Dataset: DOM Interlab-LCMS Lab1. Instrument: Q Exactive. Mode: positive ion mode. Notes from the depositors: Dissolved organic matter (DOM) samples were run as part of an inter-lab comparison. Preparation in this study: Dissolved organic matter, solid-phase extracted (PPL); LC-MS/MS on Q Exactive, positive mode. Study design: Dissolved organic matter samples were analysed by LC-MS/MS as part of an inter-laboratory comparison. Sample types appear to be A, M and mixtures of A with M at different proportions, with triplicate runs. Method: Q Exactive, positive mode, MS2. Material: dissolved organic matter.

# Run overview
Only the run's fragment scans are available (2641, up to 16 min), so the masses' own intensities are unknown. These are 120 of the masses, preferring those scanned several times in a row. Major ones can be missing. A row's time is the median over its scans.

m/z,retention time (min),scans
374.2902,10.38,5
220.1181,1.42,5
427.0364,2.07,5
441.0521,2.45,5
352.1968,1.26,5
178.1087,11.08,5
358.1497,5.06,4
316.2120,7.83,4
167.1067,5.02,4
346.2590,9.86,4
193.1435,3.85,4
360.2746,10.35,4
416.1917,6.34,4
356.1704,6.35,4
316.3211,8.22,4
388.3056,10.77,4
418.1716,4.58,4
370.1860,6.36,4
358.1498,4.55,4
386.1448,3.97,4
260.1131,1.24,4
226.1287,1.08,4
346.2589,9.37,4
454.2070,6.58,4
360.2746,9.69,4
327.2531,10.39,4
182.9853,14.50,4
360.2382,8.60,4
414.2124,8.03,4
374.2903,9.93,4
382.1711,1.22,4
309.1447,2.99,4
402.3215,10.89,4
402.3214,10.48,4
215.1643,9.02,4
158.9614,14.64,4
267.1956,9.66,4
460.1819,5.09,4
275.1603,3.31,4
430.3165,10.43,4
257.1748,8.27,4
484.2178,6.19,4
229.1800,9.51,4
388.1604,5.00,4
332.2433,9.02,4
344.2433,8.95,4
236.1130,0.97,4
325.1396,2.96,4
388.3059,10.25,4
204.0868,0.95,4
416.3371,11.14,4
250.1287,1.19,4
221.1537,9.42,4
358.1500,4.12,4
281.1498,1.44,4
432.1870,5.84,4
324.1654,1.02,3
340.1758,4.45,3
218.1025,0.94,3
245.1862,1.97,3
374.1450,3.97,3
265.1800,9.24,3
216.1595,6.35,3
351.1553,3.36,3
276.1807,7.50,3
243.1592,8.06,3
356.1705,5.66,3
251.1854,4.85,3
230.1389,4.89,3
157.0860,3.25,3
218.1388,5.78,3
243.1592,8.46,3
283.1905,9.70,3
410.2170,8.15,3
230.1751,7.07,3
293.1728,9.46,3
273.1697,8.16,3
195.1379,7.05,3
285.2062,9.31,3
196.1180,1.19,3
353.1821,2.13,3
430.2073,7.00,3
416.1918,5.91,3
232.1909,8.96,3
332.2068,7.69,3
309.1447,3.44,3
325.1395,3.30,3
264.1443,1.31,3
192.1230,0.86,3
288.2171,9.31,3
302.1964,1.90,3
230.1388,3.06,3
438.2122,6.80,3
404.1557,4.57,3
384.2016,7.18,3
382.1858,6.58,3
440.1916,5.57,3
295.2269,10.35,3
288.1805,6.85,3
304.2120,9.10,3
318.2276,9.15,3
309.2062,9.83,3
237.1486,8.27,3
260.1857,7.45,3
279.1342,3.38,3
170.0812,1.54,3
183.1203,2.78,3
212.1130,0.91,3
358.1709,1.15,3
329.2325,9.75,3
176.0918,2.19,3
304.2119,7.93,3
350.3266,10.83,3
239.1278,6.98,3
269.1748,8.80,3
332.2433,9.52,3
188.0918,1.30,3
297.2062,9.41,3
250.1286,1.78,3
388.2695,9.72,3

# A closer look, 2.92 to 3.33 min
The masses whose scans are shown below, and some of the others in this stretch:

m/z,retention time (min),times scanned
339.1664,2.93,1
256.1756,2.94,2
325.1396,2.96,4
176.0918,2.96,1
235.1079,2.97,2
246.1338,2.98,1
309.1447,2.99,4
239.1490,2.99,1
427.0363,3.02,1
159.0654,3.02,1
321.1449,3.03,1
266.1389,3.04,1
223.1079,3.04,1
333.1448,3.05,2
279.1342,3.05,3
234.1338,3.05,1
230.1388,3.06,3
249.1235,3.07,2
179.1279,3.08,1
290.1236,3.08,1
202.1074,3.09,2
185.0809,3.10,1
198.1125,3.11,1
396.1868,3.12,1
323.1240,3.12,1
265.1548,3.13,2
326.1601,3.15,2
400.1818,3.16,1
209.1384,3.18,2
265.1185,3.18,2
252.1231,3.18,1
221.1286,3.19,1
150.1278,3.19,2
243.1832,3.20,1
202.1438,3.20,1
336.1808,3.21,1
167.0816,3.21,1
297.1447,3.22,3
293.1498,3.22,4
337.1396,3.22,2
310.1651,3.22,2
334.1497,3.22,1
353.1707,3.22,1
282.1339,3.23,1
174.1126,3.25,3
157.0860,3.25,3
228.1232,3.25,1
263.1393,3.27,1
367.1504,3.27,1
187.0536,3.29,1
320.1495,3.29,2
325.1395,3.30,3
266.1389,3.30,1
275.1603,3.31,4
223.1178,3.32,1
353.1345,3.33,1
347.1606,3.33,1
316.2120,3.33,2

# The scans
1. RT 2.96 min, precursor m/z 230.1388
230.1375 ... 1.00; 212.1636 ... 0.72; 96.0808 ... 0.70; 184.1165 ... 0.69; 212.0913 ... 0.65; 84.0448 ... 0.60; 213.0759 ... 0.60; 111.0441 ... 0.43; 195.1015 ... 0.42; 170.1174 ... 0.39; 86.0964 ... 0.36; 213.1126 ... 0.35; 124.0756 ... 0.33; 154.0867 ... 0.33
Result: Likely formula C11H19NO4 ([M+H]+, ion C11H20NO4+). (p = 0.90).
Peaks:
  230.1375 = C11H20NO4+ precursor
  213.1126 = C11H17O4+ (loss of NH3)
  195.1015 = C11H15O3+ (loss of H2O + NH3)
  170.1174 = C9H16NO2+ (loss of C2H4O2)
  154.0867 = C8H12NO2+ (loss of C3H8O2)
  124.0756 = C7H10NO+
  111.0441 = C6H7O2+
  96.0808 = C6H10N+
  86.0964 = C5H12N+
  84.0448 = C4H6NO+

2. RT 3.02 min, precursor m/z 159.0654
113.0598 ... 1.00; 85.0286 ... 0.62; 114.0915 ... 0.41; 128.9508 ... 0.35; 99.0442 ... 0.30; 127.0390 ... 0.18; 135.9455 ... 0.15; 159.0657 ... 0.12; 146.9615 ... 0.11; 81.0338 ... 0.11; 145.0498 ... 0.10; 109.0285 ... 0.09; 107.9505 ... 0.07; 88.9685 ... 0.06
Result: Neutral losses: CH4O to 127.0390, CH2O2 to 113.0598, C2H4O2 to 99.0442. Small ions: 145.0498 C6H9O4+, 127.0390 C6H7O3+, 113.0598 C6H9O2+, 99.0442 C5H7O2+, 85.0286 C4H5O2+, 81.0338 C5H5O+. Formula: undetermined. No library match.

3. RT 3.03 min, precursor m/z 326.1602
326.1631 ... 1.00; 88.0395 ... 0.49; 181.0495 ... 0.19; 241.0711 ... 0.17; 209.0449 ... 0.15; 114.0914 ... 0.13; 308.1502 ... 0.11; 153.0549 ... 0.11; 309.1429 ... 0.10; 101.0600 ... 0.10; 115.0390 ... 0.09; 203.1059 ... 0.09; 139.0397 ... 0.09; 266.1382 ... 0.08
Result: Neutral losses: H2O to 308.1502, C2H4O2 to 266.1382. Ranked ion formulas (unconfirmed): C16H24NO6+ 0.89. Top candidate: [M+H]+ of C16H23NO6. Under C16H24NO6+: fragments: 308.1502 C16H22NO5+, 266.1382 C14H20NO4+, 241.0711 C11H13O6+, 209.0449 C10H9O5+, 203.1059 C13H15O2+, 181.0495 C9H9O4+, 153.0549 C8H9O3+, 139.0397 C7H7O3+, 115.0390 C5H7O3+, 114.0914 C6H12NO+, 101.0600 C5H9O2+, 88.0395 C3H6NO2+. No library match.

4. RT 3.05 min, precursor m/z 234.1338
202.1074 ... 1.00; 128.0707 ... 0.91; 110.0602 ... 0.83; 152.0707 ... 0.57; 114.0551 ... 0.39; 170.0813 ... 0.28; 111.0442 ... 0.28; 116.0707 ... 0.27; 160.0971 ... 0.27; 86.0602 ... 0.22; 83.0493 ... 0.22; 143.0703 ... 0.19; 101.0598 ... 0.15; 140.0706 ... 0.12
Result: [M+H]+ of C10H19NO5; a weak lead is N-(4-hydroxy-5,6-dimethoxy-2-methyloxan-3-yl)acetamide, COC1OC(C)C(NC(C)=O)C(O)C1OC or something close to it. (p = 0.51). Class: Organooxygen compounds.
Peaks:
  202.1074 = C9H16NO4+ (loss of CH4O)
  170.0813 = C8H12NO3+
  160.0971 = C7H14NO3+ (loss of C3H6O2)
  152.0707 = C8H10NO2+
  143.0703 = C7H11O3+ (loss of C3H9NO2)
  140.0706 = C7H10NO2+
  128.0707 = C6H10NO2+
  116.0707 = C5H10NO2+
  114.0551 = C5H8NO2+
  111.0442 = C6H7O2+
  110.0602 = C6H8NO+
  101.0598 = C5H9O2+
  86.0602 = C4H8NO+
  83.0493 = C5H7O+

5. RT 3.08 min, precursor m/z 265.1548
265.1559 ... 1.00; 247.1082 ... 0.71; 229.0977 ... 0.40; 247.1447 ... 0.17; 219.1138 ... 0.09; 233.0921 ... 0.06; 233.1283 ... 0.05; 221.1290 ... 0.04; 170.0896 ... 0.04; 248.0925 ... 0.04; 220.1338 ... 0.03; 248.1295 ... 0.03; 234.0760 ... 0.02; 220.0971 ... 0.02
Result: Composition C14H21N2O3+; not identified further. This scan alone may not settle the call.

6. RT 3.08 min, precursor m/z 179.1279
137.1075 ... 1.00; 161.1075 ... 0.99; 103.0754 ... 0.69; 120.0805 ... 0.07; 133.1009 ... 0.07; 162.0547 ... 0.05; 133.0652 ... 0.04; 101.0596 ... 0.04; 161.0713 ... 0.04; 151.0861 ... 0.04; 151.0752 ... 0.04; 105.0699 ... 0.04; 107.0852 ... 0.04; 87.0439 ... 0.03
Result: Tentative composition C8H19O4+. Some main peaks are unassigned, so the spectrum may be mixed.

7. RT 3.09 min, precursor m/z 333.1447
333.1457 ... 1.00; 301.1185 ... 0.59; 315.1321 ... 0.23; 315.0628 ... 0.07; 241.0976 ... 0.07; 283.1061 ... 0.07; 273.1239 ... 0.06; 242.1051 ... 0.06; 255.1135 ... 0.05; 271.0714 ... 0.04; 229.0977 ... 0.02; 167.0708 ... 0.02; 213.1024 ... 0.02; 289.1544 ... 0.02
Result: Likely formula C17H20N2O5 ([M+H]+, ion C17H21N2O5+). (p = 0.86).
Peaks:
  333.1457 = C17H21N2O5+ precursor
  301.1185 = C16H17N2O4+ (loss of CH4O)
  273.1239 = C15H17N2O3+ (loss of C2H4O2)
  271.0714 = C14H11N2O4+
  255.1135 = C15H15N2O2+ (loss of C2H6O3)
  242.1051 = C14H14N2O2+•
  241.0976 = C14H13N2O2+ (loss of C3H8O3)

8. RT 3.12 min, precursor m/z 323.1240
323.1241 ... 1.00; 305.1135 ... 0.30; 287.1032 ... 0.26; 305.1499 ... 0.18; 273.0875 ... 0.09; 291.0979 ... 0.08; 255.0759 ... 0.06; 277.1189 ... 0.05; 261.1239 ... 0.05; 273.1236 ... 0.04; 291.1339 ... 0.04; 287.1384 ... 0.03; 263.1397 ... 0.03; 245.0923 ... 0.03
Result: Likely formula C15H18N2O6 ([M+H]+, ion C15H19N2O6+). (p = 0.87).
Peaks:
  323.1241 = C15H19N2O6+ precursor
  305.1135 = C15H17N2O5+ (loss of H2O)
  291.0979 = C14H15N2O5+ (loss of CH4O)
  287.1032 = C15H15N2O4+ (loss of 2 H2O)
  277.1189 = C14H17N2O4+ (loss of CH2O2)
  273.0875 = C14H13N2O4+
  261.1239 = C14H17N2O3+ (loss of CH2O3)
  255.0759 = C14H11N2O3+
  245.0923 = C13H13N2O3+ (loss of C2H6O3)

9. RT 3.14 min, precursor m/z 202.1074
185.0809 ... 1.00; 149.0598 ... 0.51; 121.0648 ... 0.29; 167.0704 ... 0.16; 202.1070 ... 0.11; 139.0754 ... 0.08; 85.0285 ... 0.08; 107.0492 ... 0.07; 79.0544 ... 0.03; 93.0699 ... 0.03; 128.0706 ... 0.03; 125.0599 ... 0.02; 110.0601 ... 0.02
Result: Composition C9H16NO4+; not identified further. (p = 1.00).
Peaks:
  202.1070 = C9H16NO4+ precursor
  185.0809 = C9H13O4+ (loss of NH3)
  167.0704 = C9H11O3+ (loss of H2O + NH3)
  149.0598 = C9H9O2+ (loss of 2 H2O + NH3)
  139.0754 = C8H11O2+ (loss of CH5NO2)
  121.0648 = C8H9O+
  107.0492 = C7H7O+
  85.0285 = C4H5O2+

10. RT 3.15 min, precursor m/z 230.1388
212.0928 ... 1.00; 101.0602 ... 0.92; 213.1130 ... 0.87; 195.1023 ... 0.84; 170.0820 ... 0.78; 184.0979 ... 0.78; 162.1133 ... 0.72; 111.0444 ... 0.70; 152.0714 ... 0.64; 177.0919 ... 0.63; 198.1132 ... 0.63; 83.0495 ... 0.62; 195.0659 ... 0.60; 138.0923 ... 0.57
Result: Composition C11H20NO4+; not identified further. (p = 0.96).
Peaks:
  213.1130 = C11H17O4+ (loss of NH3)
  198.1132 = C10H16NO3+ (loss of CH4O)
  195.1023 = C11H15O3+ (loss of H2O + NH3)
  184.0979 = C9H14NO3+ (loss of C2H6O)
  177.0919 = C11H13O2+ (loss of 2 H2O + NH3)
  170.0820 = C8H12NO3+ (loss of C3H8O)
  162.1133 = C7H16NO3+ (loss of C4H4O)
  152.0714 = C8H10NO2+
  111.0444 = C6H7O2+
  101.0602 = C5H9O2+
  83.0495 = C5H7O+

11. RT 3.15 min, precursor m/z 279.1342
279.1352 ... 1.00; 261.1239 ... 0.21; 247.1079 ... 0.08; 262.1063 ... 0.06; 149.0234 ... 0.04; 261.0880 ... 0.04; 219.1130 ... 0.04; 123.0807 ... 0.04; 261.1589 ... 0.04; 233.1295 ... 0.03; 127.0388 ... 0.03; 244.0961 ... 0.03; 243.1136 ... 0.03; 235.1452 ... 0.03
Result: Tentative composition C14H19N2O4+. (p = 0.86).
Peaks:
  279.1352 = C14H19N2O4+ precursor
  261.1239 = C14H17N2O3+ (loss of H2O)
  247.1079 = C13H15N2O3+ (loss of CH4O)
  244.0961 = C14H14NO3+ (loss of H2O + NH3)
  243.1136 = C14H15N2O2+ (loss of 2 H2O)
  235.1452 = C13H19N2O2+ (loss of CO2)
  233.1295 = C13H17N2O2+ (loss of CH2O2)
  219.1130 = C12H15N2O2+ (loss of C2H4O2)
  149.0234 = C8H5O3+
  127.0388 = C6H7O3+
  123.0807 = C8H11O+

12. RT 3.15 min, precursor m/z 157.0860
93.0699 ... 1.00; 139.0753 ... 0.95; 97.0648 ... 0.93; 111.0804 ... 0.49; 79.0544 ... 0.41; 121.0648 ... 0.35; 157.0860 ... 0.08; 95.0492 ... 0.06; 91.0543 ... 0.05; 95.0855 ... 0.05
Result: Composition C8H13O3+; not identified further. (p = 1.00).
Peaks:
  157.0860 = C8H13O3+ precursor
  139.0753 = C8H11O2+ (loss of H2O)
  121.0648 = C8H9O+ (loss of 2 H2O)
  111.0804 = C7H11O+ (loss of CH2O2)
  97.0648 = C6H9O+ (loss of C2H4O2)
  95.0855 = C7H11+ (loss of CH2O3)
  95.0492 = C6H7O+ (loss of C2H6O2)
  93.0699 = C7H9+ (loss of CH2O2 + H2O)
  91.0543 = C7H7+
  79.0544 = C6H7+ (loss of C2H6O3)

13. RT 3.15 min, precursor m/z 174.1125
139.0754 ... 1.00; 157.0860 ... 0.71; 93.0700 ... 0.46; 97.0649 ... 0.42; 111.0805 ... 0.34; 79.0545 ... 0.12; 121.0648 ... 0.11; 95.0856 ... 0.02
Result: Likely formula C8H12O3 ([M+NH4]+, ion C8H16NO3+). (p = 0.93).
Peaks:
  157.0860 = C8H13O3+ (loss of NH3)
  139.0754 = C8H11O2+ (loss of H2O + NH3)
  121.0648 = C8H9O+ (loss of 2 H2O + NH3)
  111.0805 = C7H11O+ (loss of CH5NO2)
  97.0649 = C6H9O+ (loss of C2H7NO2)
  93.0700 = C7H9+
  79.0545 = C6H7+

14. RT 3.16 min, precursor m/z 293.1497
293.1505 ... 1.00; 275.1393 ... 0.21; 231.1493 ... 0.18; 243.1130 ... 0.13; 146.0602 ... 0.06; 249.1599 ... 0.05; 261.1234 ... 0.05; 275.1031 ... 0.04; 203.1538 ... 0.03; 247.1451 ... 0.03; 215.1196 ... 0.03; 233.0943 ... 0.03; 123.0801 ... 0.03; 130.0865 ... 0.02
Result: Composition C15H21N2O4+; not identified further. (p = 0.99).
Peaks:
  293.1505 = C15H21N2O4+ precursor
  275.1393 = C15H19N2O3+ (loss of H2O)
  261.1234 = C14H17N2O3+ (loss of CH4O)
  249.1599 = C14H21N2O2+ (loss of CO2)
  247.1451 = C14H19N2O2+ (loss of CH2O2)
  243.1130 = C14H15N2O2+
  231.1493 = C14H19N2O+ (loss of CH2O3)
  203.1538 = C13H19N2+ (loss of C2H2O4)
  146.0602 = C9H8NO+
  130.0865 = C6H12NO2+
  123.0801 = C8H11O+

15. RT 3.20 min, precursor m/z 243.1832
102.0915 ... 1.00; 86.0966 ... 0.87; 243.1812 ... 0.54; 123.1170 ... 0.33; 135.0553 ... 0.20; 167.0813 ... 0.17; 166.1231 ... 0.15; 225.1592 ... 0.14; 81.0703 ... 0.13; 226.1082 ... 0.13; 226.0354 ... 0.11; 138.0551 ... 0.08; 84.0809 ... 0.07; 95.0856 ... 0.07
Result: Small ions: 166.1231 C10H16NO+, 123.1170 C9H15+, 102.0915 C5H12NO+, 95.0856 C7H11+, 86.0966 C5H12N+, 84.0809 C5H10N+, 81.0703 C6H9+. Often a marker: 86.0966 (leucine or isoleucine immonium); isomers are possible. Formula: undetermined. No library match.

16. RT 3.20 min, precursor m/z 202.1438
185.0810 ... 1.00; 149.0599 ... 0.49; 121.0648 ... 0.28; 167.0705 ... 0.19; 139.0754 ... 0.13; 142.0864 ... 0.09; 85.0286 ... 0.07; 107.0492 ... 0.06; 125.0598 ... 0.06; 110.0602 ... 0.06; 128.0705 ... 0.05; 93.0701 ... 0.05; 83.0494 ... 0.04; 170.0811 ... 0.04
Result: Tentative composition C10H20NO3+. Some main peaks are unassigned, so the spectrum may be mixed.

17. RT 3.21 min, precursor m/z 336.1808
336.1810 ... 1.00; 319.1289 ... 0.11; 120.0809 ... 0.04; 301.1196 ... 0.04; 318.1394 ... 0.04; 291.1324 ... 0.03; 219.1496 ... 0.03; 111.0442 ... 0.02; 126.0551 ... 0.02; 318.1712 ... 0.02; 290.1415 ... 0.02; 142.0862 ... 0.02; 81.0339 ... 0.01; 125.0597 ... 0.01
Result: Tentative composition C18H26NO5+.

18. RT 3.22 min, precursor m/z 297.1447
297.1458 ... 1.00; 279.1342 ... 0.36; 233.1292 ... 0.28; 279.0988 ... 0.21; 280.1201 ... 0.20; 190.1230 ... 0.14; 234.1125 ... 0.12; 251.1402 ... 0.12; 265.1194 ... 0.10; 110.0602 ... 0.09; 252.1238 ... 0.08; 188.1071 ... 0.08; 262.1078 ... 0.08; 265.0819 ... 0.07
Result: Composition C14H21N2O5+; not identified further. (p = 0.99).
Peaks:
  297.1458 = C14H21N2O5+ precursor
  279.1342 = C14H19N2O4+ (loss of H2O)
  265.1194 = C13H17N2O4+ (loss of CH4O)
  262.1078 = C14H16NO4+ (loss of H2O + NH3)
  252.1238 = C13H18NO4+ (loss of CH3NO)
  251.1402 = C13H19N2O3+ (loss of CH2O2)
  234.1125 = C13H16NO3+ (loss of CH5NO2)
  233.1292 = C13H17N2O2+ (loss of CH2O2 + H2O)
  190.1230 = C12H16NO+
  188.1071 = C12H14NO+
  110.0602 = C6H8NO+

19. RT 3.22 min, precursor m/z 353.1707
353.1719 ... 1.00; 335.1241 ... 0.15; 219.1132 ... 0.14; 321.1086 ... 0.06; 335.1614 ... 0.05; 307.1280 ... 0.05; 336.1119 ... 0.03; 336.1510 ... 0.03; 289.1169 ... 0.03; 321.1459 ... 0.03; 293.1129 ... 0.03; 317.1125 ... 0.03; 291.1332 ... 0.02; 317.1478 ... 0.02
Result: Neutral losses: H2O to 335.1614, CH4O to 321.1459, C2H6O to 307.1280. Formula: undetermined. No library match.

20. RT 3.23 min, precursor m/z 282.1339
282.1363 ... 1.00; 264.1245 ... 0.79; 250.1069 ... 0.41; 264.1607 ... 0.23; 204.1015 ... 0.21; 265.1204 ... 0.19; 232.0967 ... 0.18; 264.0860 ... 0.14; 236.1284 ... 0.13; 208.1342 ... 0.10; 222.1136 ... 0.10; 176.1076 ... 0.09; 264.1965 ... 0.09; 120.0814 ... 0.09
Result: Likely formula C14H19NO5 ([M+H]+, ion C14H20NO5+).

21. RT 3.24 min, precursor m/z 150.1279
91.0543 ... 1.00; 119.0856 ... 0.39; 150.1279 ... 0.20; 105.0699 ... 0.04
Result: Composition C10H16N+; not identified further. (p = 1.00). Class: Benzene and substituted derivatives.
Peaks:
  150.1279 = C10H16N+ precursor
  119.0856 = C9H11+ (loss of CH5N)
  91.0543 = C7H7+ (loss of C3H9N)

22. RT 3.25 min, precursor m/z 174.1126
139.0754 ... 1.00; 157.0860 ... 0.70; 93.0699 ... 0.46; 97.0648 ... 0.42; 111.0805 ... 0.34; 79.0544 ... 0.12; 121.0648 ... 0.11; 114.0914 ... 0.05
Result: Likely formula C8H12O3 ([M+NH4]+, ion C8H16NO3+). (p = 0.93).
Peaks:
  157.0860 = C8H13O3+ (loss of NH3)
  139.0754 = C8H11O2+ (loss of H2O + NH3)
  121.0648 = C8H9O+ (loss of 2 H2O + NH3)
  111.0805 = C7H11O+ (loss of CH5NO2)
  97.0648 = C6H9O+ (loss of C2H7NO2)
  93.0699 = C7H9+
  79.0544 = C6H7+

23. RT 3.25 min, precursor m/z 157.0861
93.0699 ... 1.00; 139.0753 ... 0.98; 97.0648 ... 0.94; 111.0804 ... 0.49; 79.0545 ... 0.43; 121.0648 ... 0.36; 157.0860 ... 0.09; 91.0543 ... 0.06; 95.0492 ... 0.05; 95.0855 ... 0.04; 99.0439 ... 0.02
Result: Appears at about the same time as scan 13, and together they fit one molecule, C8H12O3, as [M+NH4]+ there and [M+H]+ here. That would make the ion C8H13O3+.
Peaks:
  157.0860 = C8H13O3+ precursor
  139.0753 = C8H11O2+ (loss of H2O)
  121.0648 = C8H9O+ (loss of 2 H2O)
  111.0804 = C7H11O+ (loss of CH2O2)
  97.0648 = C6H9O+ (loss of C2H4O2)
  95.0855 = C7H11+ (loss of CH2O3)
  95.0492 = C6H7O+ (loss of C2H6O2)
  93.0699 = C7H9+ (loss of CH2O2 + H2O)
  91.0543 = C7H7+
  79.0545 = C6H7+ (loss of C2H6O3)

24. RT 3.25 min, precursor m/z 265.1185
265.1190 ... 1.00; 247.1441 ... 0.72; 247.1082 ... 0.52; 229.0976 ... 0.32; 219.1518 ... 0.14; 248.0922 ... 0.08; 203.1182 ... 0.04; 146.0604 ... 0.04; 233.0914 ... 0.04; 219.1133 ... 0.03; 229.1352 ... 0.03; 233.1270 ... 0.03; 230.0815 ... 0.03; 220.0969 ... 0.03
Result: Composition C13H17N2O4+; not identified further. (p = 0.99).
Peaks:
  265.1190 = C13H17N2O4+ precursor
  248.0922 = C13H14NO4+ (loss of NH3)
  247.1082 = C13H15N2O3+ (loss of H2O)
  233.0914 = C12H13N2O3+ (loss of CH4O)
  229.0976 = C13H13N2O2+ (loss of 2 H2O)
  219.1133 = C12H15N2O2+ (loss of CH2O2)
  203.1182 = C12H15N2O+ (loss of CH2O3)
  146.0604 = C9H8NO+

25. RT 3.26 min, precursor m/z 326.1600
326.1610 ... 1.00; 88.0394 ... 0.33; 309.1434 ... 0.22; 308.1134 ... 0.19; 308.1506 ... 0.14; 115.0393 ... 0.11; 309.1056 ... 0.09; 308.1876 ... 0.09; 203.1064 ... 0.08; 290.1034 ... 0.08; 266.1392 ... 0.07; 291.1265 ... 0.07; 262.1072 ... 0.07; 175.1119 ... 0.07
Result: Likely formula C16H23NO6 ([M+H]+, ion C16H24NO6+). (p = 0.71).
Peaks:
  326.1610 = C16H24NO6+ precursor
  266.1392 = C14H20NO4+ (loss of C2H4O2)
  262.1072 = C14H16NO4+
  203.1064 = C13H15O2+
  175.1119 = C12H15O+
  115.0393 = C5H7O3+
  88.0394 = C3H6NO2+

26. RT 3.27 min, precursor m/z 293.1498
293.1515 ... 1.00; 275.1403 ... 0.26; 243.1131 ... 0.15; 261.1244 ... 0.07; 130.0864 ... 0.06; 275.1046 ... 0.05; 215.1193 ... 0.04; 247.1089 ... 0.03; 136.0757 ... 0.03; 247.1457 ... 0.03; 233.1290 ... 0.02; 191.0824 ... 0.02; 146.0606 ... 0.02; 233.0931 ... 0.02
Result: Tentative composition C15H21N2O4+.

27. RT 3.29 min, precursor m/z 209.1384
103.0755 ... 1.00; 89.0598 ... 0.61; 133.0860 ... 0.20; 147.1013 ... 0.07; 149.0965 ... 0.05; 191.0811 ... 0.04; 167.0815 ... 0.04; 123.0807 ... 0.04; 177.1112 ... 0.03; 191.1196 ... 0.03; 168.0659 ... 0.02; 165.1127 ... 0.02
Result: Likely COCCOCCOCCOCCO (C9H20O5, [M+H]+). (p = 0.81). Class: Organooxygen compounds.
Structure candidates for C9H20O5 [M+H]+, most likely first:
  COCCOCCOCCOCCO: 0.81
  none of these: 0.19
Peaks:
  147.1013 = C7H15O3+ (loss of C2H6O2)
  133.0860 = C6H13O3+ (loss of C3H8O2)
  103.0755 = C5H11O2+
  89.0598 = C4H9O2+

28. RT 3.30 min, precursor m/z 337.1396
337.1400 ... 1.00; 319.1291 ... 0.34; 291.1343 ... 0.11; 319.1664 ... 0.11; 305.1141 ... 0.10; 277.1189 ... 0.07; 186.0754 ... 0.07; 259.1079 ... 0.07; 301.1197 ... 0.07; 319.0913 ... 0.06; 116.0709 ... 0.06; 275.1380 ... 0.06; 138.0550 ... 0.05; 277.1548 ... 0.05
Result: Tentative composition C16H21N2O6+. (p = 0.77).
Peaks:
  337.1400 = C16H21N2O6+ precursor
  319.1291 = C16H19N2O5+ (loss of H2O)
  305.1141 = C15H17N2O5+ (loss of CH4O)
  291.1343 = C15H19N2O4+ (loss of CH2O2)
  277.1189 = C14H17N2O4+ (loss of C2H4O2)
  259.1079 = C14H15N2O3+ (loss of C2H6O3)
  186.0754 = C8H12NO4+
  138.0550 = C7H8NO2+
  116.0709 = C5H10NO2+

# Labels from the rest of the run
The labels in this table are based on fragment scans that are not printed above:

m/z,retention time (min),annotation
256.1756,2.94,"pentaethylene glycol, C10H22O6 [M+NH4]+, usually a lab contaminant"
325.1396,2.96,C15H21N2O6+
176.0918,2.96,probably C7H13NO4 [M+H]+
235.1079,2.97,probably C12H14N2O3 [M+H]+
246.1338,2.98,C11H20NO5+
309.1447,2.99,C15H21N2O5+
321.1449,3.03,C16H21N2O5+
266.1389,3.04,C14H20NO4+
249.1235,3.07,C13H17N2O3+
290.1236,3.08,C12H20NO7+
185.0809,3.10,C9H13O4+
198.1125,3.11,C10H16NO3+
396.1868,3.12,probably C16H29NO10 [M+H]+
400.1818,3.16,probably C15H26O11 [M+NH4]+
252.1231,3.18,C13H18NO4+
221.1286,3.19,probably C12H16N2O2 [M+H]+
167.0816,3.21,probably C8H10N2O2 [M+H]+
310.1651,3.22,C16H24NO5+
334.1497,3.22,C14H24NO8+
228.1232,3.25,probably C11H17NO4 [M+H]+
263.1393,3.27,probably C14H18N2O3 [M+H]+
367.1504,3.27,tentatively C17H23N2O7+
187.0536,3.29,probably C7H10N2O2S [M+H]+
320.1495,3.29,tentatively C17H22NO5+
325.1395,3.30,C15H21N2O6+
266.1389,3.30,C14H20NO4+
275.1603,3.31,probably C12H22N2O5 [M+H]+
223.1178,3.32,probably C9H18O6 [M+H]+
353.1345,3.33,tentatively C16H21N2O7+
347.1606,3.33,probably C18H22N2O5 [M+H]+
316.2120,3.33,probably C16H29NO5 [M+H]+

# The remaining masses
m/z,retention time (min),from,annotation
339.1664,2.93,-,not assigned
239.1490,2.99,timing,"probably [M+H]+ of the molecule that gives 256.1756 (pentaethylene glycol), usually a lab contaminant"
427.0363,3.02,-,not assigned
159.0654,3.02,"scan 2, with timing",probably [M+H-NH3]+ of the molecule that gives 176.0918 (C7H13NO4)
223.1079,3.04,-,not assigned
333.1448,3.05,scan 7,probably C17H20N2O5 [M+H]+
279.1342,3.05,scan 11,tentatively C14H19N2O4+
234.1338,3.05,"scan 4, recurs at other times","tentatively N-(4-hydroxy-5,6-dimethoxy-2-methyloxan-3-yl)acetamide or an isomer, C10H19NO5 [M+H]+ (perhaps background, or a peak's tail)"
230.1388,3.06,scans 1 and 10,probably C11H19NO4 [M+H]+
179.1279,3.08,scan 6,tentatively C8H19O4+ (the spectrum may be mixed)
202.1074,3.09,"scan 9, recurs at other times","C9H16NO4+ (perhaps background, or a peak's tail)"
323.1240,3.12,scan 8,probably C15H18N2O6 [M+H]+
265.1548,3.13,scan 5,probably C14H21N2O3+
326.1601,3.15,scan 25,probably C16H23NO6 [M+H]+
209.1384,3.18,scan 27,"likely COCCOCCOCCOCCO, C9H20O5 [M+H]+, usually a lab contaminant"
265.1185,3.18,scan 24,C13H17N2O4+
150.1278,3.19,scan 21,C10H16N+
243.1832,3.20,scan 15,not assigned
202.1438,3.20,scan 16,tentatively C10H20NO3+ (the spectrum may be mixed)
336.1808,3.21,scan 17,tentatively C18H26NO5+
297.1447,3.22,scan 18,C14H21N2O5+
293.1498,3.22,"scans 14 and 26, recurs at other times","C15H21N2O4+ (perhaps background, or a peak's tail)"
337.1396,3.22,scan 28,tentatively C16H21N2O6+
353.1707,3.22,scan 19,not assigned
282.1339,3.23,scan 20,probably C14H19NO5 [M+H]+
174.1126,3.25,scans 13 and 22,probably C8H12O3 [M+NH4]+
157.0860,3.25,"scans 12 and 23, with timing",probably [M+H]+ of the molecule that gives 174.1126 (C8H12O3)

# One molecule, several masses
- At 2.94 min, 2 masses probably come from one molecule, pentaethylene glycol (C10H22O6), usually a lab contaminant: 256.1756 [M+NH4]+ and 239.1490 [M+H]+.
- At 2.96 min, 2 masses probably come from one molecule, C7H13NO4: 176.0918 [M+H]+ and 159.0654 [M+H-NH3]+.
- At 3.25 min, 2 masses probably come from one molecule, C8H12O3: 174.1126 [M+NH4]+ and 157.0860 [M+H]+.